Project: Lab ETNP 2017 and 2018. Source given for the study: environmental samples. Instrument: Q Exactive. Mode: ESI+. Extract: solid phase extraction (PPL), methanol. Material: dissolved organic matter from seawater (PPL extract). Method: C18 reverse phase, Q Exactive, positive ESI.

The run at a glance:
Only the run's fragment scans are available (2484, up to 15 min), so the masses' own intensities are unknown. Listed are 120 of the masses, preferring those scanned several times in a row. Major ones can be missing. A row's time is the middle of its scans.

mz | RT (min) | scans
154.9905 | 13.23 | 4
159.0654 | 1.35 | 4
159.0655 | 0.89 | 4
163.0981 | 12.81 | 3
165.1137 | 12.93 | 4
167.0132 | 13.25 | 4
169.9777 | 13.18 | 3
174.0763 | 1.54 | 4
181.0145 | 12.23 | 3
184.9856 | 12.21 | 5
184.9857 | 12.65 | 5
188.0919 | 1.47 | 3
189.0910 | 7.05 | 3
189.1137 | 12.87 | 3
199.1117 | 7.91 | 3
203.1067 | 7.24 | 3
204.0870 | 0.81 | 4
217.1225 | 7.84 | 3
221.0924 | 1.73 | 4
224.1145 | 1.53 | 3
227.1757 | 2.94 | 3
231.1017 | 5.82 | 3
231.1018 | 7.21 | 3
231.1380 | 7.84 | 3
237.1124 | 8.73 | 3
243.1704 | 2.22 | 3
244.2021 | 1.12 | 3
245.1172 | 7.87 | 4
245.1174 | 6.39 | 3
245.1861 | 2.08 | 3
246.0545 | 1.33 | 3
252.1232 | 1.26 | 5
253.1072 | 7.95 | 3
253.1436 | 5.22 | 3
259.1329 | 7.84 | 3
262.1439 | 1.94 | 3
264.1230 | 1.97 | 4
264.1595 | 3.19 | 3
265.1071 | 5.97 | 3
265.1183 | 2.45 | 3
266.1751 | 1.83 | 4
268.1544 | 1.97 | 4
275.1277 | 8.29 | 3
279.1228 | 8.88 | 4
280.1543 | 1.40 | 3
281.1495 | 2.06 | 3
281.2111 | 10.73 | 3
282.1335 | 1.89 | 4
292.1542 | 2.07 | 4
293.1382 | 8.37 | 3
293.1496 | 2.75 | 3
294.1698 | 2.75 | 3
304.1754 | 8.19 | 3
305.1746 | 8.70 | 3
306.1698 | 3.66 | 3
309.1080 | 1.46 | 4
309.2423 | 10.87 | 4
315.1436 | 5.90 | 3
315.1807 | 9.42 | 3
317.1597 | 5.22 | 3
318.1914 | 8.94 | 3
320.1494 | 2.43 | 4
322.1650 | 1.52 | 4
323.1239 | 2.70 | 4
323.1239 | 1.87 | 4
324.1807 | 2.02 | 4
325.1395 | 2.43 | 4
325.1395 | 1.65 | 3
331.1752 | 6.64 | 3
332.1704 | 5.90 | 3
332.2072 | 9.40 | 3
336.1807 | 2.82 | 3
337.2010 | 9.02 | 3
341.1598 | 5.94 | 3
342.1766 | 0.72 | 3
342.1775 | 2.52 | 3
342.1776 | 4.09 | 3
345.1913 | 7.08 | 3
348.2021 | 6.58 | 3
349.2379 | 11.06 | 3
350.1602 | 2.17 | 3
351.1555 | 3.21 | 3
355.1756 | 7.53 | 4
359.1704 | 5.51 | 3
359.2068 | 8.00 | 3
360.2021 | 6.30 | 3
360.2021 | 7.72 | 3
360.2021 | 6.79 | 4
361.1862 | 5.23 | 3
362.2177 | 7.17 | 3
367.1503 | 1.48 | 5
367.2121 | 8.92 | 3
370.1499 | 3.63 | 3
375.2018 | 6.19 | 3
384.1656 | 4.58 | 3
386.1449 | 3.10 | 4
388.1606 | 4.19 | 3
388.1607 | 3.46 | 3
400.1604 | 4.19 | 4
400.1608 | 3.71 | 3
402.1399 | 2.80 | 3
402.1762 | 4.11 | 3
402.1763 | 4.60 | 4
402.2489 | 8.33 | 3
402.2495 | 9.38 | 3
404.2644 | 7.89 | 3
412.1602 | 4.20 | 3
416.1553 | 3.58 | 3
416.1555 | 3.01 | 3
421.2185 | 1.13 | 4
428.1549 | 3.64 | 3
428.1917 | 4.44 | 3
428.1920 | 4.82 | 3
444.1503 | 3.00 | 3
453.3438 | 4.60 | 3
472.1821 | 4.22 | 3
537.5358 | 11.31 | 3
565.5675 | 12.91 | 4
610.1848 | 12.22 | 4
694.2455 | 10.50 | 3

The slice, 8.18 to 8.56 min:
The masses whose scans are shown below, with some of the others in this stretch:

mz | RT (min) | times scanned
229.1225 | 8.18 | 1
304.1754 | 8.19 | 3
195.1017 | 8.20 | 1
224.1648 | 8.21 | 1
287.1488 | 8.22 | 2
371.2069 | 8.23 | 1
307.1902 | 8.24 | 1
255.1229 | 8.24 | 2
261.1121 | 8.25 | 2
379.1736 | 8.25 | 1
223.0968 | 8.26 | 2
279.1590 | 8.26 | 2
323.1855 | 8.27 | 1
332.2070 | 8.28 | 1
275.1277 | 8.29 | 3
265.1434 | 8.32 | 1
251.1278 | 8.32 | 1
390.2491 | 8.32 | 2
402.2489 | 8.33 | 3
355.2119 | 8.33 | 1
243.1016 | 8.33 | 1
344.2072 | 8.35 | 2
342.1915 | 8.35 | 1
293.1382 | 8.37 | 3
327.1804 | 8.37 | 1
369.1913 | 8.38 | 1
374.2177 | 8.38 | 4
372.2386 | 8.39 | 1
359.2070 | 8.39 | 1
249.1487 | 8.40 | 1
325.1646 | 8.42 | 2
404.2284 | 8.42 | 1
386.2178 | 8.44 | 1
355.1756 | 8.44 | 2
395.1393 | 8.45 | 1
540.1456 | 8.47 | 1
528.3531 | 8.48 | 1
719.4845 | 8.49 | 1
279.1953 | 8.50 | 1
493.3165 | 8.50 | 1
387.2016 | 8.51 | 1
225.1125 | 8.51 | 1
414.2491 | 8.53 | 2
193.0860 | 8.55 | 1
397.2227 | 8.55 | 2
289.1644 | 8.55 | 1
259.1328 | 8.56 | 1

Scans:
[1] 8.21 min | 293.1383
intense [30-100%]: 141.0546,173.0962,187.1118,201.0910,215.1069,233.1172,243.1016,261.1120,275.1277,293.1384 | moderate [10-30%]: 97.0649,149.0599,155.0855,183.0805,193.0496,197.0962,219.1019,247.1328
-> The ion is C16H21O5+.
Peaks:
- 97.0649 C6H9O+
- 141.0546 C7H9O3+
- 149.0599 C9H9O2+
- 155.0855 C12H11+
- 173.0962 C12H13O+
- 183.0805 C13H11O+
- 187.1118 C13H15O+
- 193.0496 C10H9O4+
- 197.0962 C14H13O+
- 201.0910 C13H13O2+
- 215.1069 C14H15O2+
- 219.1019 C13H15O3+
- 233.1172 C14H17O3+
- 243.1016 C15H15O3+
- 247.1328 C15H19O3+
- 261.1120 C15H17O4+
- 275.1277 C16H19O4+
- 293.1384 C16H21O5+ precursor

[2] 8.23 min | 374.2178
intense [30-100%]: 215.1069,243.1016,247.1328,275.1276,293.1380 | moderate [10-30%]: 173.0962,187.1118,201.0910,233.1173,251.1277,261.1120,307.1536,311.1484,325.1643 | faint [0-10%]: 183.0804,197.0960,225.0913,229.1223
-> Ion C18H32NO7+, likely [M+NH4]+ of C18H28O7; structure open.
Peaks:
- 173.0962 C12H13O+
- 183.0804 C13H11O+
- 187.1118 C13H15O+
- 197.0960 C14H13O+
- 201.0910 C13H13O2+
- 229.1223 C15H17O2+
- 243.1016 C15H15O3+
- 247.1328 C15H19O3+
- 261.1120 C15H17O4+
- 275.1276 C16H19O4+
- 293.1380 C16H21O5+
- 307.1536 C17H23O5+
- 311.1484 C16H23O6+
- 325.1643 C17H25O6+

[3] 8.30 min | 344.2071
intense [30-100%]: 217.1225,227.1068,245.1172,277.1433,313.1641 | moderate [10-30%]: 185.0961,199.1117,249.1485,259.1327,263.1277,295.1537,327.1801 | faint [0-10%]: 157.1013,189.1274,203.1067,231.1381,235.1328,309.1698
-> Ion C17H30NO6+, likely [M+NH4]+ of C17H26O6; structure open.
Peaks:
- 157.1013 C12H13+
- 185.0961 C13H13O+
- 189.1274 C13H17O+
- 199.1117 C14H15O+
- 217.1225 C14H17O2+
- 227.1068 C15H15O2+
- 231.1381 C15H19O2+
- 235.1328 C14H19O3+
- 245.1172 C15H17O3+
- 249.1485 C15H21O3+
- 259.1327 C16H19O3+
- 263.1277 C15H19O4+
- 277.1433 C16H21O4+
- 295.1537 C16H23O5+
- 309.1698 C17H25O5+
- 313.1641 C16H25O6+
- 327.1801 C17H27O6+

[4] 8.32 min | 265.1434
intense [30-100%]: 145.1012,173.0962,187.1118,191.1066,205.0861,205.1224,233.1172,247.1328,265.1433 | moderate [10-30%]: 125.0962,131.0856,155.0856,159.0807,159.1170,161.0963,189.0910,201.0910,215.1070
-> The ion is C15H21O4+. Possibly formed in the source.
Peaks:
- 125.0962 C8H13O+
- 131.0856 C10H11+
- 145.1012 C11H13+
- 155.0856 C12H11+
- 159.0807 C11H11O+
- 159.1170 C12H15+
- 161.0963 C11H13O+
- 173.0962 C12H13O+
- 187.1118 C13H15O+
- 189.0910 C12H13O2+
- 191.1066 C12H15O2+
- 201.0910 C13H13O2+
- 205.0861 C12H13O3+
- 205.1224 C13H17O2+
- 215.1070 C14H15O2+
- 233.1172 C14H17O3+
- 247.1328 C15H19O3+
- 265.1433 C15H21O4+ precursor

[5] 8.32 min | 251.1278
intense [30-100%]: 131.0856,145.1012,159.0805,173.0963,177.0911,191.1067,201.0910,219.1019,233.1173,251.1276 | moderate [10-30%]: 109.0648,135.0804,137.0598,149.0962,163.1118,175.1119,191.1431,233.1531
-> Ion formula probably C14H19O4+. A better scan would help confirm this.
Peaks:
- 109.0648 C7H9O+
- 131.0856 C10H11+
- 135.0804 C9H11O+
- 137.0598 C8H9O2+
- 145.1012 C11H13+
- 149.0962 C10H13O+
- 159.0805 C11H11O+
- 163.1118 C11H15O+
- 173.0963 C12H13O+
- 175.1119 C12H15O+
- 177.0911 C11H13O2+
- 191.1067 C12H15O2+
- 201.0910 C13H13O2+
- 219.1019 C13H15O3+
- 233.1173 C14H17O3+
- 251.1276 C14H19O4+ precursor

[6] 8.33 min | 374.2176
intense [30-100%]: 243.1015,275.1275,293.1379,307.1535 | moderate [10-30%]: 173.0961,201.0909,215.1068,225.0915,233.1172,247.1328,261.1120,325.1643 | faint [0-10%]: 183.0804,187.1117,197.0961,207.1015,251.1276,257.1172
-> Ion C18H32NO7+, likely [M+NH4]+ of C18H28O7; structure open.
Peaks:
- 173.0961 C12H13O+
- 183.0804 C13H11O+
- 187.1117 C13H15O+
- 197.0961 C14H13O+
- 201.0909 C13H13O2+
- 243.1015 C15H15O3+
- 247.1328 C15H19O3+
- 257.1172 C16H17O3+
- 261.1120 C15H17O4+
- 275.1275 C16H19O4+
- 293.1379 C16H21O5+
- 307.1535 C17H23O5+
- 325.1643 C17H25O6+

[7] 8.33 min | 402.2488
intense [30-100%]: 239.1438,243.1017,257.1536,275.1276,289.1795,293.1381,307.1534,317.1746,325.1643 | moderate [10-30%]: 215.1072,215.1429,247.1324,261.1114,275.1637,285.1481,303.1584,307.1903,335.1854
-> Ion C20H36NO7+, likely [M+NH4]+ of C20H32O7; structure open.
Peaks:
- 215.1072 C14H15O2+
- 215.1429 C15H19O+
- 239.1438 C17H19O+
- 257.1536 C17H21O2+
- 275.1637 C17H23O3+
- 285.1481 C18H21O3+
- 289.1795 C18H25O3+
- 303.1584 C18H23O4+
- 307.1534 C17H23O5+
- 307.1903 C18H27O4+
- 317.1746 C19H25O4+
- 325.1643 C17H25O6+
- 335.1854 C19H27O5+

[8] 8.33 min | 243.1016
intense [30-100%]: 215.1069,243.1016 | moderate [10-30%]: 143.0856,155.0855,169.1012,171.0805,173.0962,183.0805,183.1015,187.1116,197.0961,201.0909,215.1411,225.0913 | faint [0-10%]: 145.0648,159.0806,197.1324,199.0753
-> The ion is C15H15O3+.
Peaks:
- 143.0856 C11H11+
- 145.0648 C10H9O+
- 155.0855 C12H11+
- 159.0806 C11H11O+
- 169.1012 C13H13+
- 171.0805 C12H11O+
- 173.0962 C12H13O+
- 183.0805 C13H11O+
- 187.1116 C13H15O+
- 197.0961 C14H13O+
- 199.0753 C13H11O2+
- 201.0909 C13H13O2+
- 215.1069 C14H15O2+
- 225.0913 C15H13O2+
- 243.1016 C15H15O3+ precursor

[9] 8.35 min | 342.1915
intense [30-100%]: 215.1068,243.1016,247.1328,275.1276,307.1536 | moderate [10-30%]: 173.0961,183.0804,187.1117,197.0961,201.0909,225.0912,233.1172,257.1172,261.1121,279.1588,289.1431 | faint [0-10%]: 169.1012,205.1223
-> Ion C17H28NO6+, likely [M+NH4]+ of C17H24O6; structure open.
Peaks:
- 169.1012 C13H13+
- 173.0961 C12H13O+
- 183.0804 C13H11O+
- 187.1117 C13H15O+
- 197.0961 C14H13O+
- 205.1223 C13H17O2+
- 215.1068 C14H15O2+
- 225.0912 C15H13O2+
- 233.1172 C14H17O3+
- 243.1016 C15H15O3+
- 247.1328 C15H19O3+
- 257.1172 C16H17O3+
- 261.1121 C15H17O4+
- 275.1276 C16H19O4+
- 279.1588 C16H23O4+
- 289.1431 C17H21O4+
- 307.1536 C17H23O5+

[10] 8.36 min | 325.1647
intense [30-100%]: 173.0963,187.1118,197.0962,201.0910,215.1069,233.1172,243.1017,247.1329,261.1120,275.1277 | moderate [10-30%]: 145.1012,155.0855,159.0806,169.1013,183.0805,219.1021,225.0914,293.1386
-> The ion is C17H25O6+.
Peaks:
- 145.1012 C11H13+
- 155.0855 C12H11+
- 159.0806 C11H11O+
- 169.1013 C13H13+
- 173.0963 C12H13O+
- 187.1118 C13H15O+
- 197.0962 C14H13O+
- 215.1069 C14H15O2+
- 219.1021 C13H15O3+
- 225.0914 C15H13O2+
- 233.1172 C14H17O3+
- 243.1017 C15H15O3+
- 247.1329 C15H19O3+
- 261.1120 C15H17O4+
- 275.1277 C16H19O4+
- 293.1386 C16H21O5+

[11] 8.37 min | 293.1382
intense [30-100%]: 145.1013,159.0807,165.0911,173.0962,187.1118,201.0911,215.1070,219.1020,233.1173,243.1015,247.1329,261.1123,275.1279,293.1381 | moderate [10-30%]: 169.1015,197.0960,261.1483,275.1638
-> The ion is C16H21O5+.
Peaks:
- 145.1013 C11H13+
- 159.0807 C11H11O+
- 165.0911 C10H13O2+
- 169.1015 C13H13+
- 173.0962 C12H13O+
- 187.1118 C13H15O+
- 197.0960 C14H13O+
- 201.0911 C13H13O2+
- 215.1070 C14H15O2+
- 219.1020 C13H15O3+
- 233.1173 C14H17O3+
- 243.1015 C15H15O3+
- 247.1329 C15H19O3+
- 261.1123 C15H17O4+
- 275.1279 C16H19O4+
- 293.1381 C16H21O5+ precursor

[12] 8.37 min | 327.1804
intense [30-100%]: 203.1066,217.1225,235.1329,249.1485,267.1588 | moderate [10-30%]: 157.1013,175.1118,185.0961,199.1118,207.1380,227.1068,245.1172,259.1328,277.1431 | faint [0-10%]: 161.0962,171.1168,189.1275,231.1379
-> Ion C17H27O6+, likely [M+H]+ of C17H26O6; structure open.
Peaks:
- 157.1013 C12H13+
- 161.0962 C11H13O+
- 171.1168 C13H15+
- 175.1118 C12H15O+
- 189.1275 C13H17O+
- 199.1118 C14H15O+
- 207.1380 C13H19O2+
- 217.1225 C14H17O2+
- 227.1068 C15H15O2+
- 231.1379 C15H19O2+
- 235.1329 C14H19O3+
- 245.1172 C15H17O3+
- 249.1485 C15H21O3+
- 259.1328 C16H19O3+
- 267.1588 C15H23O4+
- 277.1431 C16H21O4+

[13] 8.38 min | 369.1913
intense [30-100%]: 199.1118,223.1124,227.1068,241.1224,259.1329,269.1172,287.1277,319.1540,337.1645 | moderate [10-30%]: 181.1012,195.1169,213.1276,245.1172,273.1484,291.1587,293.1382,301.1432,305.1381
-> The ion is C19H29O7+.
Peaks:
- 181.1012 C14H13+
- 195.1169 C15H15+
- 199.1118 C14H15O+
- 223.1124 C16H15O+
- 241.1224 C16H17O2+
- 259.1329 C16H19O3+
- 269.1172 C17H17O3+
- 273.1484 C17H21O3+
- 287.1277 C17H19O4+
- 291.1587 C17H23O4+
- 293.1382 C16H21O5+
- 301.1432 C18H21O4+
- 305.1381 C17H21O5+
- 319.1540 C18H23O5+
- 337.1645 C18H25O6+

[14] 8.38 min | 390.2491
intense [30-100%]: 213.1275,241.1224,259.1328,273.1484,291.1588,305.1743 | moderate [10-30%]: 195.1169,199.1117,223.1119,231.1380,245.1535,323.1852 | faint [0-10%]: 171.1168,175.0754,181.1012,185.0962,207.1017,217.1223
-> Ion C19H36NO7+, likely [M+NH4]+ of C19H32O7; structure open.
Peaks:
- 171.1168 C13H15+
- 175.0754 C11H11O2+
- 181.1012 C14H13+
- 185.0962 C13H13O+
- 195.1169 C15H15+
- 199.1117 C14H15O+
- 207.1017 C12H15O3+
- 213.1275 C15H17O+
- 245.1535 C16H21O2+
- 259.1328 C16H19O3+
- 273.1484 C17H21O3+
- 291.1588 C17H23O4+
- 305.1743 C18H25O4+
- 323.1852 C18H27O5+

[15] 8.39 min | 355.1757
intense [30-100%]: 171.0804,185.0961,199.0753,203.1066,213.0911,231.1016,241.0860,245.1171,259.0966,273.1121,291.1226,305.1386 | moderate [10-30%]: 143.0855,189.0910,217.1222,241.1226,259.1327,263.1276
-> Ion C18H27O7+, likely [M+H]+ of C18H26O7; structure open.
Peaks:
- 143.0855 C11H11+
- 171.0804 C12H11O+
- 185.0961 C13H13O+
- 189.0910 C12H13O2+
- 203.1066 C13H15O2+
- 217.1222 C14H17O2+
- 241.0860 C15H13O3+
- 241.1226 C16H17O2+
- 245.1171 C15H17O3+
- 259.0966 C15H15O4+
- 259.1327 C16H19O3+
- 263.1276 C15H19O4+
- 273.1121 C16H17O4+
- 291.1226 C16H19O5+
- 305.1386 C17H21O5+

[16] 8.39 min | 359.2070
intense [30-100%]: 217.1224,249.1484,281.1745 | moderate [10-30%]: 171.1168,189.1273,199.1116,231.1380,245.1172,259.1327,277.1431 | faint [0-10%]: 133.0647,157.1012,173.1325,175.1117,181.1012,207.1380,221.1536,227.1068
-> Ion C18H31O7+, likely [M+H]+ of C18H30O7; structure open.
Peaks:
- 133.0647 C9H9O+
- 157.1012 C12H13+
- 171.1168 C13H15+
- 175.1117 C12H15O+
- 181.1012 C14H13+
- 189.1273 C13H17O+
- 207.1380 C13H19O2+
- 227.1068 C15H15O2+
- 231.1380 C15H19O2+
- 245.1172 C15H17O3+
- 249.1484 C15H21O3+
- 259.1327 C16H19O3+
- 277.1431 C16H21O4+
- 281.1745 C16H25O4+

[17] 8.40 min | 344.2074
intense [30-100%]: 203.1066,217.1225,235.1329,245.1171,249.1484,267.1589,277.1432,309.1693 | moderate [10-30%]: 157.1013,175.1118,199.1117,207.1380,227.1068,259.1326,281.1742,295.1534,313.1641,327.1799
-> Ion C17H30NO6+, likely [M+NH4]+ of C17H26O6; structure open.
Peaks:
- 157.1013 C12H13+
- 175.1118 C12H15O+
- 199.1117 C14H15O+
- 207.1380 C13H19O2+
- 217.1225 C14H17O2+
- 227.1068 C15H15O2+
- 235.1329 C14H19O3+
- 245.1171 C15H17O3+
- 249.1484 C15H21O3+
- 259.1326 C16H19O3+
- 267.1589 C15H23O4+
- 277.1432 C16H21O4+
- 281.1742 C16H25O4+
- 295.1534 C16H23O5+
- 309.1693 C17H25O5+
- 313.1641 C16H25O6+
- 327.1799 C17H27O6+

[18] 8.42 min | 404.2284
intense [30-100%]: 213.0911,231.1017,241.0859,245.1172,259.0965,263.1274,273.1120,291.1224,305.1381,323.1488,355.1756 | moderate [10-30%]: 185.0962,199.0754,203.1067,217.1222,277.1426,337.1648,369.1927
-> Ion C19H34NO8+, likely [M+NH4]+ of C19H30O8; structure open.
Peaks:
- 185.0962 C13H13O+
- 199.0754 C13H11O2+
- 203.1067 C13H15O2+
- 213.0911 C14H13O2+
- 217.1222 C14H17O2+
- 273.1120 C16H17O4+
- 277.1426 C16H21O4+
- 291.1224 C16H19O5+
- 305.1381 C17H21O5+
- 323.1488 C17H23O6+
- 337.1648 C18H25O6+
- 355.1756 C18H27O7+

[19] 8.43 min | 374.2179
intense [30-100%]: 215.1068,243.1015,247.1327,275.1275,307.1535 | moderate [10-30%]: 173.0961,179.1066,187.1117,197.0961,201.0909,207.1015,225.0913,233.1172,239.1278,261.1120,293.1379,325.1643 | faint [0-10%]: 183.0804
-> Ion C18H32NO7+, likely [M+NH4]+ of C18H28O7; structure open.
Peaks:
- 173.0961 C12H13O+
- 179.1066 C11H15O2+
- 183.0804 C13H11O+
- 187.1117 C13H15O+
- 197.0961 C14H13O+
- 201.0909 C13H13O2+
- 239.1278 C13H19O4+
- 243.1015 C15H15O3+
- 247.1327 C15H19O3+
- 261.1120 C15H17O4+
- 275.1275 C16H19O4+
- 293.1379 C16H21O5+
- 307.1535 C17H23O5+
- 325.1643 C17H25O6+

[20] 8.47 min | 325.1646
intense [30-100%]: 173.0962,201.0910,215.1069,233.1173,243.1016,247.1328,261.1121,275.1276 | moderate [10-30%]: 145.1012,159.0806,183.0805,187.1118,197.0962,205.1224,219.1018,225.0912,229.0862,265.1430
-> The ion is C17H25O6+.
Peaks:
- 145.1012 C11H13+
- 159.0806 C11H11O+
- 173.0962 C12H13O+
- 187.1118 C13H15O+
- 197.0962 C14H13O+
- 205.1224 C13H17O2+
- 215.1069 C14H15O2+
- 219.1018 C13H15O3+
- 225.0912 C15H13O2+
- 229.0862 C14H13O3+
- 233.1173 C14H17O3+
- 243.1016 C15H15O3+
- 247.1328 C15H19O3+
- 261.1121 C15H17O4+
- 265.1430 C15H21O4+
- 275.1276 C16H19O4+

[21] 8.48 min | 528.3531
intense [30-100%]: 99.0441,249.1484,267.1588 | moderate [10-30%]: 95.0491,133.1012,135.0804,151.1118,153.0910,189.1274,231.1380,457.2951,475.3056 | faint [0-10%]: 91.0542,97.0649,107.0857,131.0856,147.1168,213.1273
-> Ion formula probably C28H50NO8+.
Peaks:
- 91.0542 C7H7+
- 95.0491 C6H7O+
- 97.0649 C6H9O+
- 99.0441 C5H7O2+
- 107.0857 C8H11+
- 131.0856 C10H11+
- 133.1012 C10H13+
- 135.0804 C9H11O+
- 147.1168 C11H15+
- 151.1118 C10H15O+
- 153.0910 C9H13O2+
- 189.1274 C13H17O+
- 213.1273 C15H17O+
- 231.1380 C15H19O2+
- 249.1484 C15H21O3+
- 267.1588 C15H23O4+
- 457.2951 C28H41O5+
- 475.3056 C28H43O6+

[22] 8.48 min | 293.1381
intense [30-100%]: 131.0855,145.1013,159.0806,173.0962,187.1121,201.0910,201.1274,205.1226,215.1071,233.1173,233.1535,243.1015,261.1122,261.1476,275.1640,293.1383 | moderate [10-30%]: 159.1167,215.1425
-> The ion is C16H21O5+.
Peaks:
- 131.0855 C10H11+
- 145.1013 C11H13+
- 159.0806 C11H11O+
- 159.1167 C12H15+
- 173.0962 C12H13O+
- 187.1121 C13H15O+
- 201.0910 C13H13O2+
- 201.1274 C14H17O+
- 205.1226 C13H17O2+
- 215.1071 C14H15O2+
- 215.1425 C15H19O+
- 233.1173 C14H17O3+
- 243.1015 C15H15O3+
- 261.1122 C15H17O4+
- 293.1383 C16H21O5+ precursor

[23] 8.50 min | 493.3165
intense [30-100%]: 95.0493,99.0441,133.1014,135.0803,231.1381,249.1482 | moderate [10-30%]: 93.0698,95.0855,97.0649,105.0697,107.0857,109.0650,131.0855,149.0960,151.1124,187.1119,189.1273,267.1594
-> Ion formula probably C28H45O7+.
Peaks:
- 93.0698 C7H9+
- 95.0493 C6H7O+
- 95.0855 C7H11+
- 97.0649 C6H9O+
- 99.0441 C5H7O2+
- 105.0697 C8H9+
- 107.0857 C8H11+
- 109.0650 C7H9O+
- 131.0855 C10H11+
- 133.1014 C10H13+
- 135.0803 C9H11O+
- 149.0960 C10H13O+
- 151.1124 C10H15O+
- 187.1119 C13H15O+
- 189.1273 C13H17O+
- 231.1381 C15H19O2+
- 249.1482 C15H21O3+
- 267.1594 C15H23O4+

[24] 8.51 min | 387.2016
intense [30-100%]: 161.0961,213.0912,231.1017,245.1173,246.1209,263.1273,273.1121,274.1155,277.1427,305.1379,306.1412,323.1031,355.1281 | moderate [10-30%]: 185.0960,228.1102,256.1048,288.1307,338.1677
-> Ion formula probably C19H31O8+. This ion alone may not settle the call. Some main peaks are unassigned, so the spectrum may be mixed.

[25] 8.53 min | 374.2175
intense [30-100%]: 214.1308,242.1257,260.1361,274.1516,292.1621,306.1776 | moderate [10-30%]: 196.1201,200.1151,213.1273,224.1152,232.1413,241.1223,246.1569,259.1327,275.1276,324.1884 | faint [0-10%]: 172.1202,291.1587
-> The ion is C18H32NO7+. A better scan would help confirm this. Some main peaks are unassigned, so the spectrum may be mixed.

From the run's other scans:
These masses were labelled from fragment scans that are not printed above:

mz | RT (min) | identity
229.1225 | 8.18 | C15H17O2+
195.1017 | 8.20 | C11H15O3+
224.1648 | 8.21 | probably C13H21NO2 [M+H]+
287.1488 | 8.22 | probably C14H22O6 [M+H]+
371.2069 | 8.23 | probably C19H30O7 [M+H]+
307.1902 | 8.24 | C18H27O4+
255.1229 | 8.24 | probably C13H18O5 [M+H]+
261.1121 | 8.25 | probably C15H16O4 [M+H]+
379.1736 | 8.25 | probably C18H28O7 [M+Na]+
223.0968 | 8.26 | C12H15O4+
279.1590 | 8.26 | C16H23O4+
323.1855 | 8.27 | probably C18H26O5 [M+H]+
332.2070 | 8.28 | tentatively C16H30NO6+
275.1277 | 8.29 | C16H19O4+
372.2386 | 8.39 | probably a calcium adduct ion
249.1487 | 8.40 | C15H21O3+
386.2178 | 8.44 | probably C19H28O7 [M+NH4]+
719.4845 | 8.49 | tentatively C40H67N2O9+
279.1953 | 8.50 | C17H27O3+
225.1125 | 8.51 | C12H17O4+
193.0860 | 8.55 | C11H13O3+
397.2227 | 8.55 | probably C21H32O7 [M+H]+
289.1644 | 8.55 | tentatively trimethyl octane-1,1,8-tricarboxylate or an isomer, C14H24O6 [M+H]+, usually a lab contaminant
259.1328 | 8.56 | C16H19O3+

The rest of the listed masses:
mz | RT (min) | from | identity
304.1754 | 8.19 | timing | probably [M+NH4]+ of the molecule that gives 287.1488 (C14H22O6)
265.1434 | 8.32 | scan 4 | probably C15H21O4+
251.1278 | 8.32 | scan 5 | tentatively C14H19O4+
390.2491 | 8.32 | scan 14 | probably C19H32O7 [M+NH4]+
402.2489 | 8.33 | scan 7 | probably C20H32O7 [M+NH4]+
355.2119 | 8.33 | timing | probably [M+H-H2O]+ of the molecule that gives 390.2491 (C19H32O7)
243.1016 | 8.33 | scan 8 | C15H15O3+
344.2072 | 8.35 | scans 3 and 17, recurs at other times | probably C17H26O6 [M+NH4]+ (perhaps background, or a peak's tail)
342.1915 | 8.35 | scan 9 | probably C17H24O6 [M+NH4]+
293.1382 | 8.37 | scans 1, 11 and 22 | C16H21O5+
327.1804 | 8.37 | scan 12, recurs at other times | probably C17H26O6 [M+H]+ (perhaps background, or a peak's tail)
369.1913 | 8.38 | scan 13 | C19H29O7+
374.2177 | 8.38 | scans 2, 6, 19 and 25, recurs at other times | probably C18H28O7 [M+NH4]+ (perhaps background, or a peak's tail)
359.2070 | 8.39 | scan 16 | probably C18H30O7 [M+H]+
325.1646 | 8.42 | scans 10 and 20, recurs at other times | C17H25O6+ (perhaps background, or a peak's tail)
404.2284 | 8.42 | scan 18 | probably C19H30O8 [M+NH4]+
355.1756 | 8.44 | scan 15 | probably C18H26O7 [M+H]+
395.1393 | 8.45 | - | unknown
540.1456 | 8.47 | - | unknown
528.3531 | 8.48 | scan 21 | tentatively C28H50NO8+
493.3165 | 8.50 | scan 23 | tentatively C28H45O7+
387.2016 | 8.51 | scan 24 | tentatively C19H31O8+ (the spectrum may be mixed)
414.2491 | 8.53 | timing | probably [M+NH4]+ of the molecule that gives 397.2227 (C21H32O7)

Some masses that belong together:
- At 8.22 min, 2 masses probably come from one molecule, C14H22O6: 287.1488 [M+H]+ and 304.1754 [M+NH4]+.
- At 8.32 min, 2 masses probably come from one molecule, C19H32O7: 390.2491 [M+NH4]+ and 355.2119 [M+H-H2O]+.
- At 8.55 min, 2 masses probably come from one molecule, C21H32O7: 397.2227 [M+H]+ and 414.2491 [M+NH4]+.